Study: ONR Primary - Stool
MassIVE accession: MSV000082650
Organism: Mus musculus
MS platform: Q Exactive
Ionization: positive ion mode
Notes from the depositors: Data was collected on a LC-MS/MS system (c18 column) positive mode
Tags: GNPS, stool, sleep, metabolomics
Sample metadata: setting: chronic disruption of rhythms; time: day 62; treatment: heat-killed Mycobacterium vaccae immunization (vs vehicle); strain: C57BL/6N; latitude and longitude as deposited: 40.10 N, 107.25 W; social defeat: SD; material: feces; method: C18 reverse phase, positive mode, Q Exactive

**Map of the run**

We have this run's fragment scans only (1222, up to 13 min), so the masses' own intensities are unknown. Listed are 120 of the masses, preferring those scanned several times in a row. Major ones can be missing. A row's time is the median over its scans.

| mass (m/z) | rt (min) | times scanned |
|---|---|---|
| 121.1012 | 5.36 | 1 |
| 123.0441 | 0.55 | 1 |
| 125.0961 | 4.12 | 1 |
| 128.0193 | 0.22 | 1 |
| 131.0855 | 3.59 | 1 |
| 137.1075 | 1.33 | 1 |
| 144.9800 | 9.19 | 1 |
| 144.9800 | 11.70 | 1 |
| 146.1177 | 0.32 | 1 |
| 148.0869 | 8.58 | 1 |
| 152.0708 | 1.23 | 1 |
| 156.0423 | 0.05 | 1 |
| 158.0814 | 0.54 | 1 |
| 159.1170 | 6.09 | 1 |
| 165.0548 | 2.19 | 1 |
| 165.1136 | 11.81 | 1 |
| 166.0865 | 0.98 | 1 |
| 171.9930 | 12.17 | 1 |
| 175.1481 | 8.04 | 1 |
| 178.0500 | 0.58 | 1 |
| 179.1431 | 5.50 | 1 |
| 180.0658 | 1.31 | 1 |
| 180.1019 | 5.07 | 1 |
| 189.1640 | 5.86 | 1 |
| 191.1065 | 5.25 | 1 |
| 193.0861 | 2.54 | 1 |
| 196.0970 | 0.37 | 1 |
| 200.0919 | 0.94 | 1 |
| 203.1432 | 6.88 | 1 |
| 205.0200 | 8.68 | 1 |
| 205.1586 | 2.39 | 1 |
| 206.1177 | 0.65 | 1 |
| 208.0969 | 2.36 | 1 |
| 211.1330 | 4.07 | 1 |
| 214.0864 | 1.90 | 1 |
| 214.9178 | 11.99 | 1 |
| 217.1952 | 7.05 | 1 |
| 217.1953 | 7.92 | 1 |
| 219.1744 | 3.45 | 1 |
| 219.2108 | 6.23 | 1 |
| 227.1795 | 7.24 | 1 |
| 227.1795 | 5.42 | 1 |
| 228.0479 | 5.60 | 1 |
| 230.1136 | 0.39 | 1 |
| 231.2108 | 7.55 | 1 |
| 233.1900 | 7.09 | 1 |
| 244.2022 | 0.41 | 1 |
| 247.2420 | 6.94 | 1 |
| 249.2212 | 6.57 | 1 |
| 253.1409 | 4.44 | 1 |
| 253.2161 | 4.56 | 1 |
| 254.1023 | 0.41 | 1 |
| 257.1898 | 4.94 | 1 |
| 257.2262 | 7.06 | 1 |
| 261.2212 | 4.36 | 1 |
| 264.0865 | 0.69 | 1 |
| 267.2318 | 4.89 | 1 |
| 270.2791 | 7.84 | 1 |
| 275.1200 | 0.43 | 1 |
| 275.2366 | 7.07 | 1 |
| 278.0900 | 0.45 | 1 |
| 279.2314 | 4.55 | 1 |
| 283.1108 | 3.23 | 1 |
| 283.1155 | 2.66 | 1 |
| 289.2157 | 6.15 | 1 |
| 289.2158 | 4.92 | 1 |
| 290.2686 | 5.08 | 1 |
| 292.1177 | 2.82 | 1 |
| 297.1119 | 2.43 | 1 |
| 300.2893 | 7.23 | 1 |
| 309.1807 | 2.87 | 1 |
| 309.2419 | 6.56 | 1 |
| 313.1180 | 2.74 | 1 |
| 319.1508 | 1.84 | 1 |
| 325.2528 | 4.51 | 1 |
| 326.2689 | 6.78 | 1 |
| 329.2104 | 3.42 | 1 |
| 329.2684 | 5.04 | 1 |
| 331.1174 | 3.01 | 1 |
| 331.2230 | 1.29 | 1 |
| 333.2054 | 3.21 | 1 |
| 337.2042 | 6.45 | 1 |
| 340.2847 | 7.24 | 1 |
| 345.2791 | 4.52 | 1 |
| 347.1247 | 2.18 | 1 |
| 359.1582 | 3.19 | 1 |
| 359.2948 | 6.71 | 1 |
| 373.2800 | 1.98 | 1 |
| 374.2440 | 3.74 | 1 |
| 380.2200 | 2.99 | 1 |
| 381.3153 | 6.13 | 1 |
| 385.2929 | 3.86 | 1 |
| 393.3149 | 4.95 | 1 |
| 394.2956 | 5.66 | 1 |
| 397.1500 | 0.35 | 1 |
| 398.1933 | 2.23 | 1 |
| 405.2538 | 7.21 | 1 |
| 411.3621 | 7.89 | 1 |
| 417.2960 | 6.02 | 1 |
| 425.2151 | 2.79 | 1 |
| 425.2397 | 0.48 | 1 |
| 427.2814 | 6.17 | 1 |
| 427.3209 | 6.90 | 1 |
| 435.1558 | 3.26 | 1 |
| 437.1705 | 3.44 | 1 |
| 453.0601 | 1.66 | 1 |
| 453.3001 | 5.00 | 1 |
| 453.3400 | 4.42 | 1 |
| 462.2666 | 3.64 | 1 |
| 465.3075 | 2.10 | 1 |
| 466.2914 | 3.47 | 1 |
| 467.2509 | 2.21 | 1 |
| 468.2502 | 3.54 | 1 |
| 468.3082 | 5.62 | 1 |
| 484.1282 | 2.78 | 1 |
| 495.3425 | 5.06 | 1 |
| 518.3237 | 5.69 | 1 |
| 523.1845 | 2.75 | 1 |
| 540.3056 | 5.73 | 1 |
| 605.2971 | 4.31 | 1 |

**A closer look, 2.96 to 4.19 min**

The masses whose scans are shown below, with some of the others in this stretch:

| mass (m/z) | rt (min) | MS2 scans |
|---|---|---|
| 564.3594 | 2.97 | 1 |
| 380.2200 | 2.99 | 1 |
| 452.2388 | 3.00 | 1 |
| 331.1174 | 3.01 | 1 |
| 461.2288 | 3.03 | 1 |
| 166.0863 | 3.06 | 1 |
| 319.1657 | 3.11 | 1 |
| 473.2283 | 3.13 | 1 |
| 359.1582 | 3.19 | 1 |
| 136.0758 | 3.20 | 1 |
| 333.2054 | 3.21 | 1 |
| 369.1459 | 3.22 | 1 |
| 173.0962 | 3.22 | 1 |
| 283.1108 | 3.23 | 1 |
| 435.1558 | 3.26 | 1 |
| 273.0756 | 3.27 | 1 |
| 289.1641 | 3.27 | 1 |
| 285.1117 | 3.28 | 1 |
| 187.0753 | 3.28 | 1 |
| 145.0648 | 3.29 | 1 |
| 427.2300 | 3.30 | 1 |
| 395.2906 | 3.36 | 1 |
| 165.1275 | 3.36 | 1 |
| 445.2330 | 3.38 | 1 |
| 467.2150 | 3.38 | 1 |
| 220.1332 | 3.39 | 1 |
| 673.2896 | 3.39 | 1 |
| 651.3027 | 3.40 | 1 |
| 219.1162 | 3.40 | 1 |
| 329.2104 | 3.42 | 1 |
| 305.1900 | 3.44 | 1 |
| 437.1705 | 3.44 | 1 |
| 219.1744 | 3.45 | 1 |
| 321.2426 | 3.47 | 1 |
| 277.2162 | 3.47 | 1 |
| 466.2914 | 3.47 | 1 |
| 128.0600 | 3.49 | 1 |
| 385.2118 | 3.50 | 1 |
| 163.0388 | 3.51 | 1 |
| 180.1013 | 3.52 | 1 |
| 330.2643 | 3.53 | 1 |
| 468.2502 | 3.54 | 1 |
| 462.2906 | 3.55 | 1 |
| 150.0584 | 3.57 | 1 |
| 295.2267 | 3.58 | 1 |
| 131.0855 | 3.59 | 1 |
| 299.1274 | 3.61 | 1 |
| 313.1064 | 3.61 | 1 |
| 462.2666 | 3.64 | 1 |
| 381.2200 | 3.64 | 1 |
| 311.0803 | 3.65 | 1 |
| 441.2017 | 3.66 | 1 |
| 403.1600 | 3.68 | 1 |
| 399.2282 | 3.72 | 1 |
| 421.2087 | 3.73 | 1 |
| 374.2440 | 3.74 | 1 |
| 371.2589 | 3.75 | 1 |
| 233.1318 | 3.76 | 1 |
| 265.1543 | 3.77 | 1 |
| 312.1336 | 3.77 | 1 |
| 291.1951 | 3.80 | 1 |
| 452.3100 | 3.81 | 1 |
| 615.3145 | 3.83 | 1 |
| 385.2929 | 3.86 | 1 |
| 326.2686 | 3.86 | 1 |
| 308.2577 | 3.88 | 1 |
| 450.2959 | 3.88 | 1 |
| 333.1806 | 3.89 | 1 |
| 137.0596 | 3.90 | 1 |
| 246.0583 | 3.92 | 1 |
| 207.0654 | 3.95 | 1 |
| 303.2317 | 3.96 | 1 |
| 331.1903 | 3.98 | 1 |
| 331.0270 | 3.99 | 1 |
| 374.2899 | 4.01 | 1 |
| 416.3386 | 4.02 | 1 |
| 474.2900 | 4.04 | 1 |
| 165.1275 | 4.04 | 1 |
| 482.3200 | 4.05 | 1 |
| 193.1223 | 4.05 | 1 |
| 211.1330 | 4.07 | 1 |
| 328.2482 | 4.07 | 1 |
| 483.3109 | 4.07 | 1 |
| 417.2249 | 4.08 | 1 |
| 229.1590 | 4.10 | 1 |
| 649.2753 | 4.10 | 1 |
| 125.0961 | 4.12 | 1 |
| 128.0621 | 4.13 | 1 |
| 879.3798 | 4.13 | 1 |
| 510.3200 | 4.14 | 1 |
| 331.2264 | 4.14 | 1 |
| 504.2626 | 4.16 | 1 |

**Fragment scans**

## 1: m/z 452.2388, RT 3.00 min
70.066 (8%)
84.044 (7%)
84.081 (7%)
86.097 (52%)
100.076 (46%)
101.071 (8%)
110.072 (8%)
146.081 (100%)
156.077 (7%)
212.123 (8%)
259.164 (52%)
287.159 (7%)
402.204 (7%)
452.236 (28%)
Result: Likely formula C22H33N3O7 ([M+H]+, ion C22H34N3O7+). Confidence 0.88.
Fragment ions: 70.066 = C4H8N+; 84.044 = C4H6NO+; 84.081 = C5H10N+; 86.097 = C5H12N+; 100.076 = C5H10NO+; 101.071 = C4H9N2O+; 110.072 = C5H8N3+; 146.081 = C6H12NO3+; 156.077 = C6H10N3O2+; 402.204 = C21H28N3O5+; 452.236 = precursor

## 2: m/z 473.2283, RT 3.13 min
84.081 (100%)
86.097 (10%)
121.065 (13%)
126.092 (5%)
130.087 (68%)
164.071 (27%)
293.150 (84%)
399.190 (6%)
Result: Candidate ion formulas, none certain: C25H33N2O7+ 0.77. If C25H33N2O7+: fragment formulas: 399.190 C22H27N2O5+, 293.150 C15H21N2O4+, 164.071 C9H10NO2+, 130.087 C6H12NO2+, 126.092 C7H12NO+, 121.065 C8H9O+, 86.097 C5H12N+, 84.081 C5H10N+.

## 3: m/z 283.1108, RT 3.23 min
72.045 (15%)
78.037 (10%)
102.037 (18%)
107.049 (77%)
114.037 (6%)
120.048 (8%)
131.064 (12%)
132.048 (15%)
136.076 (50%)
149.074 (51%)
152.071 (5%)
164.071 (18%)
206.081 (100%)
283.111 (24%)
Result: Likely formula C13H18N2O3S ([M+H]+, ion C13H19N2O3S+). Confidence 1.00.
Fragment ions: 72.045 = C3H6NO+; 78.037 = C2H8NS+; 102.037 = C4H8NS+; 107.049 = C7H7O+; 114.037 = C5H8NS+; 120.048 = C4H10NOS+; 131.064 = C5H11N2S+; 132.048 = C5H10NOS+; 136.076 = C8H10NO+; 149.074 = C5H13N2OS+; 152.071 = C8H10NO2+; 164.071 = C9H10NO2+; 206.081 = C11H12NO3+ (loss of C2H7NS); 283.111 = precursor
Structure candidates for C13H18N2O3S [M+H]+, most likely first: 0.12 O=C(CCN=C(O)Cc1ccc(O)cc1)NCCS (in silico); 0.88 something else

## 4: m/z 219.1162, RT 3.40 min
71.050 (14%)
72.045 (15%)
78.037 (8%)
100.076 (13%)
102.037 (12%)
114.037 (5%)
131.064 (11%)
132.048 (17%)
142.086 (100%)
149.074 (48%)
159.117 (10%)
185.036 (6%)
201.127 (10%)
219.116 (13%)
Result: Likely formula C9H18N2O2S ([M+H]+, ion C9H19N2O2S+). Confidence 0.95.
Fragment ions: 71.050 = C4H7O+; 72.045 = C3H6NO+; 78.037 = C2H8NS+; 100.076 = C5H10NO+; 102.037 = C4H8NS+; 114.037 = C5H8NS+; 131.064 = C5H11N2S+ (loss of C4H8O2); 132.048 = C5H10NOS+ (loss of C4H9NO); 142.086 = C7H12NO2+ (loss of C2H7NS); 149.074 = C5H13N2OS+ (loss of C4H6O); 219.116 = precursor
Structure candidates for C9H18N2O2S [M+H]+, most likely first: 0.16 CC(C)C(=O)NCCC(=O)NCCS (in silico); 0.08 N-[3-oxo-3-(2-sulfanylethylamino)propyl]butanamide, CCCC(=O)NCCC(=O)NCCS; 0.76 something else

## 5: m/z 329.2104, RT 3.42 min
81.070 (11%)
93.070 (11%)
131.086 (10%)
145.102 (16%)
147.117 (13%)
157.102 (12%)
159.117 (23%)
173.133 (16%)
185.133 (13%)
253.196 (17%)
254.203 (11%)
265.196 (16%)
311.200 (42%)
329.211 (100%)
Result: Composition C21H29O3+; not identified further. Confidence 0.99.
Fragment ions: 81.070 = C6H9+; 93.070 = C7H9+; 131.086 = C10H11+; 145.102 = C11H13+; 147.117 = C11H15+; 157.102 = C12H13+; 159.117 = C12H15+; 173.133 = C13H17+; 185.133 = C14H17+; 253.196 = C19H25+ (loss of C2H4O3); 254.203 = C19H26+•; 265.196 = C20H25+ (loss of CH2O2 + H2O); 311.200 = C21H27O2+ (loss of H2O); 329.211 = precursor

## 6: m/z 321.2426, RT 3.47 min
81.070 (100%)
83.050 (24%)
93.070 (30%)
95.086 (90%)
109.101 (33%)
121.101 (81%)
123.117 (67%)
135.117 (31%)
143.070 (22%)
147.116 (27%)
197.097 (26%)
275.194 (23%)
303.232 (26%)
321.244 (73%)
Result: Formula only (level 4): ion C20H33O3+; adduct uncertain.
Fragment ions: 81.070 = C6H9+; 83.050 = C5H7O+; 93.070 = C7H9+; 95.086 = C7H11+; 109.101 = C8H13+; 121.101 = C9H13+; 123.117 = C9H15+; 135.117 = C10H15+; 143.070 = C7H11O3+; 303.232 = C20H31O2+ (loss of H2O); 321.244 = precursor

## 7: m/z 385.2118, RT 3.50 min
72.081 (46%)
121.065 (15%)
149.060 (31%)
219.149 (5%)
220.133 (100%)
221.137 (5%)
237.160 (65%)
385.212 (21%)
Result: Composition C22H29N2O4+; not identified further. Confidence 1.00.
Fragment ions: 72.081 = C4H10N+; 121.065 = C8H9O+; 149.060 = C9H9O2+; 219.149 = C13H19N2O+; 220.133 = C13H18NO2+; 237.160 = C13H21N2O2+; 385.212 = precursor

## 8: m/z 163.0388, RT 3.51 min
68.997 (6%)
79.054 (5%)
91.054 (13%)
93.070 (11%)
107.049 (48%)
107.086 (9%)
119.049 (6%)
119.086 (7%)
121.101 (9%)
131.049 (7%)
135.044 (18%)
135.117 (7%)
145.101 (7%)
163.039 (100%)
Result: Composition C9H7O3+; not identified further. Confidence 0.99.
Fragment ions: 68.997 = C3HO2+ (loss of C6H6O); 79.054 = C6H7+ (loss of C3O3); 91.054 = C7H7+ (loss of C2O3); 107.049 = C7H7O+ (loss of C2O2); 119.049 = C8H7O+ (loss of CO2); 135.044 = C8H7O2+ (loss of CO); 163.039 = precursor

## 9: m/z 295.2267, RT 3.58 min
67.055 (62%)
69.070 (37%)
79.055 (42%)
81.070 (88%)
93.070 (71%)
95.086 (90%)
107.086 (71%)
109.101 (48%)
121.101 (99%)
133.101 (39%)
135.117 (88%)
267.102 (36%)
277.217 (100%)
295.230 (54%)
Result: [M+H]+ of C18H30O3. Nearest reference: FA 18:3;O; the fit is partial. Only the carbons, unsaturation and extra oxygens of the chain are known.
Fragment ions: 67.055 = C5H7+; 69.070 = C5H9+; 79.055 = C6H7+; 81.070 = C6H9+; 93.070 = C7H9+; 95.086 = C7H11+; 107.086 = C8H11+; 109.101 = C8H13+; 121.101 = C9H13+; 133.101 = C10H13+; 135.117 = C10H15+; 277.217 = C18H29O2+ (loss of H2O); 295.230 = precursor

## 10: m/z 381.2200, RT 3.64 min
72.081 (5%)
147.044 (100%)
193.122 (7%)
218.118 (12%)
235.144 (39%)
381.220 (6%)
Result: Candidate ion formulas, none certain: C20H33N2O3S+ 0.77. The first would be C20H32N2O3S as [M+H]+. If C20H33N2O3S+: assigned ions: 235.144 C13H19N2O2+, 218.118 C13H16NO2+, 193.122 C12H17O2+, 147.044 C9H7O2+, 72.081 C4H10N+.

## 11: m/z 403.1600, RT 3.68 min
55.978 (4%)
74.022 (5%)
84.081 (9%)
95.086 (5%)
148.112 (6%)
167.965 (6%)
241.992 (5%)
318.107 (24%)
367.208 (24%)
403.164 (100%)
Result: Low-mass fragments fit 148.112 C10H14N+, 95.086 C7H11+, 84.081 C5H10N+. Commonly read as 84.081 (lysine or pipecolate immonium), though other structures fit.

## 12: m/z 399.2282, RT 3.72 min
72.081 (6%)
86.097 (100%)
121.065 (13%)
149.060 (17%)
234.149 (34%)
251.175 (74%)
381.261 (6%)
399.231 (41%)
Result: Likely formula C23H30N2O4 ([M+H]+, ion C23H31N2O4+). Confidence 0.99. Class: Phenols.
Fragment ions: 72.081 = C4H10N+; 86.097 = C5H12N+; 121.065 = C8H9O+; 149.060 = C9H9O2+; 234.149 = C14H20NO2+; 251.175 = C14H23N2O2+; 399.231 = precursor

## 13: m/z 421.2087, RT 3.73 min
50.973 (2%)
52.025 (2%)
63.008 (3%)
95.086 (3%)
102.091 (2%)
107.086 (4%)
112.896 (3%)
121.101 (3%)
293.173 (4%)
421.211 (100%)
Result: Elutes with scan 12, and the two masses fit one molecule, C23H30N2O4, as [M+H]+ there and [M+Na]+ here. That would make the ion C23H30N2NaO4+.
Fragment ions: 63.008 = CH3O3+; 95.086 = C7H11+; 102.091 = C5H12NO+; 107.086 = C8H11+; 121.101 = C9H13+; 293.173 = C15H26NaO4+; 421.211 = precursor

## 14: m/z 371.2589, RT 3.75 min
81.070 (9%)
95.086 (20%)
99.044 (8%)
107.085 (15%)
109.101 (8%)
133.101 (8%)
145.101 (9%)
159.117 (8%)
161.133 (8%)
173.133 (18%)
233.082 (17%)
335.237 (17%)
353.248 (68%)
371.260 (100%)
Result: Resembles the [M+H-H2O]+ spectrum of Deoxycholic acid (CC(CCC(=O)O)C1CCC2C3CCC4CC(O)CCC4(C)C3CC(O)C12C, m/z 375.2894); the precursor differs by -H4. (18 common, 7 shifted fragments) That gives C24H35O3+. The link is tentative.
Fragment ions: 81.070 = C6H9+; 95.086 = C7H11+; 107.085 = C8H11+; 109.101 = C8H13+; 133.101 = C10H13+; 145.101 = C11H13+; 159.117 = C12H15+; 161.133 = C12H17+; 173.133 = C13H17+; 335.237 = C24H31O+ (loss of 2 H2O); 353.248 = C24H33O2+ (loss of H2O); 371.260 = precursor

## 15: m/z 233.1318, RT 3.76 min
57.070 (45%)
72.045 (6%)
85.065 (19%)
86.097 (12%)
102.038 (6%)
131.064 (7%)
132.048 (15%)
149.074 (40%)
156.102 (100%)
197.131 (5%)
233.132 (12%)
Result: Likely formula C10H20N2O2S ([M+H]+, ion C10H21N2O2S+). Confidence 0.99. Class: Carboxylic acids and derivatives.
Fragment ions: 57.070 = C4H9+; 72.045 = C3H6NO+; 85.065 = C5H9O+; 86.097 = C5H12N+; 102.038 = C4H8NS+; 131.064 = C5H11N2S+; 132.048 = C5H10NOS+; 149.074 = C5H13N2OS+ (loss of C5H8O); 156.102 = C8H14NO2+ (loss of C2H7NS); 233.132 = precursor
Structure candidates for C10H20N2O2S [M+H]+, most likely first: 0.15 CCC(C)C(=O)NCCC(=O)NCCS (in silico); 0.85 something else

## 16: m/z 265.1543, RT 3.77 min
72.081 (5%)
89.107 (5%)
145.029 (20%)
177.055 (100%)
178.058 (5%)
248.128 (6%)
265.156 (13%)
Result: Level 2: Feruloylputrescine | C14H20N2O3 | [M+H]+ | COc1cc(C=CC(=O)NCCCCN)ccc1O.
Fragment ions: 72.081 = C4H10N+ (piece *CCCCN); 89.107 = C4H13N2+ (piece *NCCCCN); 145.029 = C9H5O2+; 177.055 = C10H9O3+ feruloyl acylium; 248.128 = C14H18NO3+ (loss of NH3); 265.156 = precursor

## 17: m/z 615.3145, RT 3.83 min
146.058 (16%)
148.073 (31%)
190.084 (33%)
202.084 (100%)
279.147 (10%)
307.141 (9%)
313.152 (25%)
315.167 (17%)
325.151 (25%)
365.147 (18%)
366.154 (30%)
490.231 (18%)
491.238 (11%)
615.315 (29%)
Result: Tentatively Urobilinogen, CCC1=C(C)C(Cc2[nH]c(Cc3[nH]c(CC4NC(=O)C(C)=C4CC)c(C)c3CCC(=O)O)c(CCC(=O)O)c2C)NC1=O (C33H44N4O6, [M+Na]+). Confidence 0.64.
Fragment ions: 146.058 = C7H9NNaO+; 148.073 = C7H11NNaO+; 190.084 = C9H13NNaO2+; 202.084 = C10H13NNaO2+; 315.167 = C13H23N4O5+; 490.231 = C26H33N3NaO5+; 491.238 = C26H34N3NaO5+•; 615.315 = precursor
Structure candidates for C33H44N4O6 [M+Na]+, most likely first: 0.64 Urobilinogen, CCC1=C(C)C(Cc2[nH]c(Cc3[nH]c(CC4NC(=O)C(C)=C4CC)c(C)c3CCC(=O)O)c(CCC(=O)O)c2C)NC1=O; 0.04 CCC1=C(C)C(Cc2[nH]c(Cc3[nH]c(CC4NC(=O)C(CC)=C4C)c(C)c3CCC(=O)O)c(CCC(=O)O)c2C)NC1=O; 0.32 something else

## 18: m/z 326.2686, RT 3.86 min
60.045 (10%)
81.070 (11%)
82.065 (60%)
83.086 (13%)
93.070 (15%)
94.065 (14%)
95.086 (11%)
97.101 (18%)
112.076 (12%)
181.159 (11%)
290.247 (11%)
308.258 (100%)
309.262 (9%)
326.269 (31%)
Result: Tentatively the lipid SPB 19:3;O3 (C19H35NO3, [M+H]+). Confidence 0.74.
Fragment ions: 60.045 = C2H6NO+; 81.070 = C6H9+; 82.065 = C5H8N+; 83.086 = C6H11+; 93.070 = C7H9+; 94.065 = C6H8N+; 95.086 = C7H11+; 97.101 = C7H13+; 112.076 = C6H10NO+; 181.159 = C12H21O+; 290.247 = C19H32NO+ (loss of 2 H2O); 308.258 = C19H34NO2+ (loss of H2O); 326.269 = precursor

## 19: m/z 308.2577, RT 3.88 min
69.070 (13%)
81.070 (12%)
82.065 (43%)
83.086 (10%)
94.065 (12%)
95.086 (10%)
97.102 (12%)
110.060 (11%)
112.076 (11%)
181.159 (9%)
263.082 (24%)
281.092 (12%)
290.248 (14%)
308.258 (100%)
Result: Comes out with scan 18, and the two masses fit one molecule, C19H35NO3, as [M+H]+ there and [M+H-H2O]+ here. The ion is then C19H34NO2+.
Fragment ions: 69.070 = C5H9+; 81.070 = C6H9+; 82.065 = C5H8N+; 83.086 = C6H11+; 94.065 = C6H8N+; 95.086 = C7H11+; 97.102 = C7H13+; 110.060 = C6H8NO+; 112.076 = C6H10NO+; 181.159 = C12H21O+; 290.248 = C19H32NO+ (loss of H2O); 308.258 = precursor
Structure candidates for C19H33NO2 [M+H]+, most likely first: 0.13 CCC=C(C)C(O)CC(C)C=C1CN2CCCC2C(C)(O)C1; 0.07 3-methyl-4-tridecyl-1H-pyrrole-2-carboxylic acid, CCCCCCCCCCCCCc1c[nH]c(C(=O)O)c1C; 0.06 COC(C(C)C(C)C(O)C1=CCC(C)C=C1)C1CCCN1C; 0.74 something else

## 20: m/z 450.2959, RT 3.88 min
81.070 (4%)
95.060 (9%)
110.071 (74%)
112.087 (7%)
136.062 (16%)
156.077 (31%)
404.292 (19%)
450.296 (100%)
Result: Likely formula C24H39N3O5 ([M+H]+, ion C24H40N3O5+). Confidence 0.75.
Fragment ions: 81.070 = C6H9+; 95.060 = C5H7N2+; 110.071 = C5H8N3+; 112.087 = C5H10N3+; 156.077 = C6H10N3O2+; 404.292 = C23H38N3O3+ (loss of CH2O2); 450.296 = precursor

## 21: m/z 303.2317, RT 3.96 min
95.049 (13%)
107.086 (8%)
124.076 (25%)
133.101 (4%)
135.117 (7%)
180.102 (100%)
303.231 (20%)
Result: Best ion formula, uncertain: C20H31O2+. The call may need more than this one scan. Much of the strong signal is not assigned to this ion.

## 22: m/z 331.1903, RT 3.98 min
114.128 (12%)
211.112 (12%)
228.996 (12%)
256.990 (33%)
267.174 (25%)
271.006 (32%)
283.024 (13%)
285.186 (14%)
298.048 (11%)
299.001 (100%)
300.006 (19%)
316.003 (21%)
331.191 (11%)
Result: Best ion formula, uncertain: C20H27O4+. Much of the strong signal is not assigned to this ion.

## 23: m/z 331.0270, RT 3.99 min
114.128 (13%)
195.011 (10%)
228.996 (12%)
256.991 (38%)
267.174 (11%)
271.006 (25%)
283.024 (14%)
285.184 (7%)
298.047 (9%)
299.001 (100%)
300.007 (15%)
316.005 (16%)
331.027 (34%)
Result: Mass differences fit CH4O to 299.001, CH4S to 283.024, C2H4O2 to 271.006. Low-mass fragments fit 114.128 C7H16N+.

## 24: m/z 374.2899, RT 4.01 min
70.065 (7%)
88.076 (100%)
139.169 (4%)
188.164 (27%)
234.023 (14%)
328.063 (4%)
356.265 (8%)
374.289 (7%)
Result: Best ion formula, uncertain: C20H40NO5+. This scan alone may not settle the call. Confidence 0.69.
Fragment ions: 70.065 = C4H8N+; 88.076 = C4H10NO+; 188.164 = C10H22NO2+; 374.289 = precursor
Structure candidates, most likely first: 0.14 PGF1alpha (LMFA03010137), CCCCCC(O)C=CC1C(O)CC(O)C1CCCCCCC(=O)O as [M+NH4]+; 0.04 16-[2-(2-hydroxyethoxy)ethylamino]-16-oxohexadecanoic acid, O=C(O)CCCCCCCCCCCCCCC(=O)NCCOCCO as [M+H]+; 0.82 something else

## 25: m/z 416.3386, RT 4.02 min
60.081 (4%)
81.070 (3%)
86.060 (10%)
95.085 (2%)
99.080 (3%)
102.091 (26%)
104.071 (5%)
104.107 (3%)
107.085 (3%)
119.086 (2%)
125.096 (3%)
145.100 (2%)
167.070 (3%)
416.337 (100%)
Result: Best ion formula, uncertain: C23H46NO5+. Confidence 0.85.
Fragment ions: 60.081 = C3H10N+; 81.070 = C6H9+; 86.060 = C4H8NO+; 95.085 = C7H11+; 99.080 = C6H11O+; 102.091 = C5H12NO+; 104.071 = C4H10NO2+; 104.107 = C5H14NO+; 107.085 = C8H11+; 119.086 = C9H11+; 125.096 = C8H13O+; 167.070 = C9H11O3+; 416.337 = precursor

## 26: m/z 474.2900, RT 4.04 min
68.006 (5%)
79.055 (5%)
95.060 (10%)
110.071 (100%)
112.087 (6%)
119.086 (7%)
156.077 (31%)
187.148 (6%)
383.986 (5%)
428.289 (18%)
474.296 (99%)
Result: Low-mass fragments fit 156.077 C6H10N3O2+, 119.086 C9H11+, 112.087 C5H10N3+, 110.071 C5H8N3+, 95.060 C5H7N2+, 79.055 C6H7+. Commonly read as 110.071 (histidine immonium), though other structures fit.

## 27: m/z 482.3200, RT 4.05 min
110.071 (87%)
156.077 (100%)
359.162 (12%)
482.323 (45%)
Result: Best ion formula, uncertain: C25H44N3O6+. This scan alone may not settle the call. Confidence 0.66.
Fragment ions: 110.071 = C5H8N3+; 156.077 = C6H10N3O2+; 482.323 = precursor

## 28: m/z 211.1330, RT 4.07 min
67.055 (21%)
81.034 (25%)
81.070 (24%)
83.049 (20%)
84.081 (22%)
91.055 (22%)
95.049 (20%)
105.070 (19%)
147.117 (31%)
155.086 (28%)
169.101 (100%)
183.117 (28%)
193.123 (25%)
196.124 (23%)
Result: Mass differences fit H2O to 193.123, CH2O2 + H2O to 147.117. Low-mass fragments fit 147.117 C11H15+, 105.070 C8H9+, 95.049 C6H7O+, 91.055 C7H7+, 83.049 C5H7O+, 81.070 C6H9+, 81.034 C5H5O+, 67.055 C5H7+. Commonly read as 91.055 (benzyl or tropylium), though other structures fit.

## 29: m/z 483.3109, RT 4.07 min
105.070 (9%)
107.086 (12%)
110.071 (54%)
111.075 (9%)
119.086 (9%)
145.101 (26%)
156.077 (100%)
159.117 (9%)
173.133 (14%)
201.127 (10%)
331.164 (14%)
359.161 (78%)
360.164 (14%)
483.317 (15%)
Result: Low-mass fragments fit 173.133 C13H17+, 159.117 C12H15+, 156.077 C6H10N3O2+, 145.101 C11H13+, 119.086 C9H11+, 110.071 C5H8N3+, 107.086 C8H11+, 105.070 C8H9+. Commonly read as 110.071 (histidine immonium), though other structures fit.

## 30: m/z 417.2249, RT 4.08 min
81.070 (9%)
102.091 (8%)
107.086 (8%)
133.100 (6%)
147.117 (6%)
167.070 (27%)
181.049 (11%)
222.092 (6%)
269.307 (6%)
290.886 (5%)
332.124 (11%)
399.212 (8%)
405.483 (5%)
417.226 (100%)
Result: Low-mass fragments fit 147.117 C11H15+, 107.086 C8H11+, 102.091 C5H12NO+, 81.070 C6H9+.

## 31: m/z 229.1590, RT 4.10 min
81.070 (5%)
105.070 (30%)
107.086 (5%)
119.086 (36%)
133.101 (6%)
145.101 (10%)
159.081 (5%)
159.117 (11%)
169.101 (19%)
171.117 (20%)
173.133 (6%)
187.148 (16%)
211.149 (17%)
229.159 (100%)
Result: Mass differences fit H2O to 211.149, C2H2O to 187.148. Low-mass fragments fit 173.133 C13H17+, 171.117 C13H15+, 169.101 C13H13+, 159.117 C12H15+, 145.101 C11H13+, 133.101 C10H13+, 119.086 C9H11+, 107.086 C8H11+, 105.070 C8H9+, 81.070 C6H9+.

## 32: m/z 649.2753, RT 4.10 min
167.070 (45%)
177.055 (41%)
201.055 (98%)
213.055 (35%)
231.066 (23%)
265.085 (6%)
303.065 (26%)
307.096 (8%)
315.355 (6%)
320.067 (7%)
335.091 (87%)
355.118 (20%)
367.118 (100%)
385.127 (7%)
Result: Likely formula C35H40N2O10 ([M+H]+, ion C35H41N2O10+). Confidence 0.84.
Fragment ions: 167.070 = C9H11O3+; 177.055 = C10H9O3+; 201.055 = C12H9O3+; 213.055 = C13H9O3+; 231.066 = C13H11O4+; 265.085 = C17H13O3+; 303.065 = C19H11O4+; 307.096 = C19H15O4+; 335.091 = C20H15O5+; 355.118 = C20H19O6+; 367.118 = C21H19O6+; 385.127 = C21H21O7+
Structure candidates for C35H40N2O10 [M+H]+, most likely first: 0.10 COc1cc(C=CC(=O)NCCCCNC(=O)C=Cc2cc(OC)c3c(c2)C(CO)C(c2cc(OC)c(O)c(OC)c2)O3)ccc1O (in silico); 0.90 something else

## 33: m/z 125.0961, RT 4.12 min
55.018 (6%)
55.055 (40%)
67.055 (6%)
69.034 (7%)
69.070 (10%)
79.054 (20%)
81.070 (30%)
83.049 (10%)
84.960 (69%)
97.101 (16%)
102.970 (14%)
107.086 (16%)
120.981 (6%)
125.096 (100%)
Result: Likely formula C8H12O ([M+H]+, ion C8H13O+). Confidence 0.75.
Fragment ions: 55.018 = C3H3O+ (loss of C5H10); 55.055 = C4H7+ (loss of C4H6O); 67.055 = C5H7+ (loss of C3H6O); 69.034 = C4H5O+ (loss of C4H8); 69.070 = C5H9+ (loss of C3H4O); 79.054 = C6H7+ (loss of C2H6O); 81.070 = C6H9+ (loss of C2H4O); 83.049 = C5H7O+ (loss of C3H6); 97.101 = C7H13+ (loss of CO); 107.086 = C8H11+ (loss of H2O); 125.096 = precursor

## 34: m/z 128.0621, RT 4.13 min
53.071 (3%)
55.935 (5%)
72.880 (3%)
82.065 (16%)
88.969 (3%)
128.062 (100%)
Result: Likely inorganic or metal-containing ion. This scan alone may not settle the call. Confidence 0.78.

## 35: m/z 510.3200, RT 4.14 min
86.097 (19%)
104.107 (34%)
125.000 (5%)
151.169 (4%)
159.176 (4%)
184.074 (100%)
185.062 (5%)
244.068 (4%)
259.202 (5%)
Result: Tentatively the lipid LPC 16:1;O (C24H48NO8P, [M+H]+). Confidence 0.93.
Fragment ions: 86.097 = C5H12N+; 104.107 = C5H14NO+; 125.000 = C2H6O4P+; 184.074 = C5H15NO4P+

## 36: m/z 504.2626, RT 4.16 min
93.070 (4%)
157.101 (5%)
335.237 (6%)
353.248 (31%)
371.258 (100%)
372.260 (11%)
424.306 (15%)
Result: Likely formula C24H38O8S ([M+NH4]+, ion C24H42NO8S+).

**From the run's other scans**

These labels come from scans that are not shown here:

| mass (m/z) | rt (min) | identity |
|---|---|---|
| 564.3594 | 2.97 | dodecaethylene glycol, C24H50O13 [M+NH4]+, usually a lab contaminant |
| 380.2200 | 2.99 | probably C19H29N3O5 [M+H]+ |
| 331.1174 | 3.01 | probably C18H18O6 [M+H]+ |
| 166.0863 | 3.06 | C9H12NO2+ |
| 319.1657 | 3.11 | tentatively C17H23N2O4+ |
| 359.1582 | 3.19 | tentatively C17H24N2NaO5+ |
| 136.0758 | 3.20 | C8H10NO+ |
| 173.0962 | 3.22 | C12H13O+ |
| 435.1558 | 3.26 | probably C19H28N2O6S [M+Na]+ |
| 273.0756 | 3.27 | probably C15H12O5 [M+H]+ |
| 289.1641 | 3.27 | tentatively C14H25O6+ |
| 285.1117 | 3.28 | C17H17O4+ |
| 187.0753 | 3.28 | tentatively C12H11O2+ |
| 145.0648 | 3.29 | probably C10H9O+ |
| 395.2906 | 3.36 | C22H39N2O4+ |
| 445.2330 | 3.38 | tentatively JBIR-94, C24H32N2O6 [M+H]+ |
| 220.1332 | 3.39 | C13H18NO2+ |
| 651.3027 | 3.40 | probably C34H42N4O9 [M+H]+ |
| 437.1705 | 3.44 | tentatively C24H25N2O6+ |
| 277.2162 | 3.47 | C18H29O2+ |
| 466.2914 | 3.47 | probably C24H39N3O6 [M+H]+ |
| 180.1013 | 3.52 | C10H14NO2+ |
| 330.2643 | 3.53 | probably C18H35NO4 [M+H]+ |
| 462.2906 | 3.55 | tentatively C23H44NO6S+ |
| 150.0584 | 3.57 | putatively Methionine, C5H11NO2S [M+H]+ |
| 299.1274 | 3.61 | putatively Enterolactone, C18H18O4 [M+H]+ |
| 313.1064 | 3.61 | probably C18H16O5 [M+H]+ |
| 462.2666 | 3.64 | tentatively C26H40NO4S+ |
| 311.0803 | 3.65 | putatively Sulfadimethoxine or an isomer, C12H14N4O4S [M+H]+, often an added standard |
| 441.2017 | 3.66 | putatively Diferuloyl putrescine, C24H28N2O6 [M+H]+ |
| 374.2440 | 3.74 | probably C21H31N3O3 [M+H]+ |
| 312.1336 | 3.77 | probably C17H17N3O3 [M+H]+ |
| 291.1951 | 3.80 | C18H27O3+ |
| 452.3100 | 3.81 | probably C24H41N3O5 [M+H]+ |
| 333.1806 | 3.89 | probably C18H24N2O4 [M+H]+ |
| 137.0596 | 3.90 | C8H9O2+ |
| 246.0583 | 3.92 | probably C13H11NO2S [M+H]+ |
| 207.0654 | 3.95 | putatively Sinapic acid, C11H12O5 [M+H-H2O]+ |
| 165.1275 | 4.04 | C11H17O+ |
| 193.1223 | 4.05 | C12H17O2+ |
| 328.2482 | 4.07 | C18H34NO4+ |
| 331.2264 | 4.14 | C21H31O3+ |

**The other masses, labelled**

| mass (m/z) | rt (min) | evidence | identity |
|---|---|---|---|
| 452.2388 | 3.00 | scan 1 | probably C22H33N3O7 [M+H]+ |
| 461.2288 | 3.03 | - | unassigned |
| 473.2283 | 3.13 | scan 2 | unassigned |
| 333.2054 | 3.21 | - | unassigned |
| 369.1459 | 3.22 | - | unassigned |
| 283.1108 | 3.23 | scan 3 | probably C13H18N2O3S [M+H]+ |
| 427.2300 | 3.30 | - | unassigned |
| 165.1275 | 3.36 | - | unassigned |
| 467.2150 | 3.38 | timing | probably [M+Na]+ of the molecule that gives 445.2330 (tentatively JBIR-94) |
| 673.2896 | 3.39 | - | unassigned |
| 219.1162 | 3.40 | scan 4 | probably C9H18N2O2S [M+H]+ |
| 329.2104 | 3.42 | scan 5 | C21H29O3+ |
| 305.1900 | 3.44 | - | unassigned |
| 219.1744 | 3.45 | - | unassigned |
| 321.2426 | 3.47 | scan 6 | C20H33O3+ |
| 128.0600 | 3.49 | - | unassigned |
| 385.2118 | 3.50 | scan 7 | C22H29N2O4+ |
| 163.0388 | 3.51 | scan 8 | C9H7O3+ |
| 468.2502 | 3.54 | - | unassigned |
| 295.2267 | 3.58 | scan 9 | tentatively FA 18:3;O or an isomer, C18H30O3 [M+H]+ |
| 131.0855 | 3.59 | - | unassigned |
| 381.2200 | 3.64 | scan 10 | unassigned |
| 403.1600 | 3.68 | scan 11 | unassigned |
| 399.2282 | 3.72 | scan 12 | probably C23H30N2O4 [M+H]+ |
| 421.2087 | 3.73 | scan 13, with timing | probably [M+Na]+ of the molecule that gives 399.2282 (C23H30N2O4) |
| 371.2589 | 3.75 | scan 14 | C24H35O3+ |
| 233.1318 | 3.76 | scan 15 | probably C10H20N2O2S [M+H]+ |
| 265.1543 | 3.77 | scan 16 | putatively Feruloylputrescine, C14H20N2O3 [M+H]+ |
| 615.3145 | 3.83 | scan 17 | tentatively Urobilinogen, C33H44N4O6 [M+Na]+ |
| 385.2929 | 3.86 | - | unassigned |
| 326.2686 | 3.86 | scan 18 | tentatively SPB 19:3;O3, C19H35NO3 [M+H]+ |
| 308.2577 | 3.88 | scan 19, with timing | probably [M+H-H2O]+ of the molecule that gives 326.2686 (tentatively SPB 19:3;O3) |
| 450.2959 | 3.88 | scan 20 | probably C24H39N3O5 [M+H]+ |
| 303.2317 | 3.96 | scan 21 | tentatively C20H31O2+ (the spectrum may be mixed) |
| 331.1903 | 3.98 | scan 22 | tentatively C20H27O4+ (the spectrum may be mixed) |
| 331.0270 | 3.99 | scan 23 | unassigned |
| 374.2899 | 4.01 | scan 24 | tentatively C20H40NO5+ |
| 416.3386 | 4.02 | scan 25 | tentatively C23H46NO5+ |
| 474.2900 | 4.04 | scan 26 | unassigned |
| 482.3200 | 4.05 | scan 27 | tentatively C25H44N3O6+ |
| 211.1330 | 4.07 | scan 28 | unassigned |
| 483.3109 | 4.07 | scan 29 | unassigned |
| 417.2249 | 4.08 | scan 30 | unassigned |
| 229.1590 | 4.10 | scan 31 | unassigned |
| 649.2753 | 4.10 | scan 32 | probably C35H40N2O10 [M+H]+ |
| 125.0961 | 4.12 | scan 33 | probably C8H12O [M+H]+ |
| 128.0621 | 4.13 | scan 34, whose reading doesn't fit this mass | unassigned |
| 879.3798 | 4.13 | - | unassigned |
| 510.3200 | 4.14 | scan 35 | tentatively LPC 16:1;O, C24H48NO8P [M+H]+ |
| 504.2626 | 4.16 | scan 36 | probably C24H38O8S [M+NH4]+ |

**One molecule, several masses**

- At 3.38 min, 2 masses probably come from one molecule, tentatively JBIR-94 (C24H32N2O6): 445.2330 [M+H]+ and 467.2150 [M+Na]+.
- At 3.72 min, 2 masses probably come from one molecule, C23H30N2O4: 399.2282 [M+H]+ and 421.2087 [M+Na]+.
- At 3.86 min, 2 masses probably come from one molecule, tentatively SPB 19:3;O3 (C19H35NO3): 326.2686 [M+H]+ and 308.2577 [M+H-H2O]+.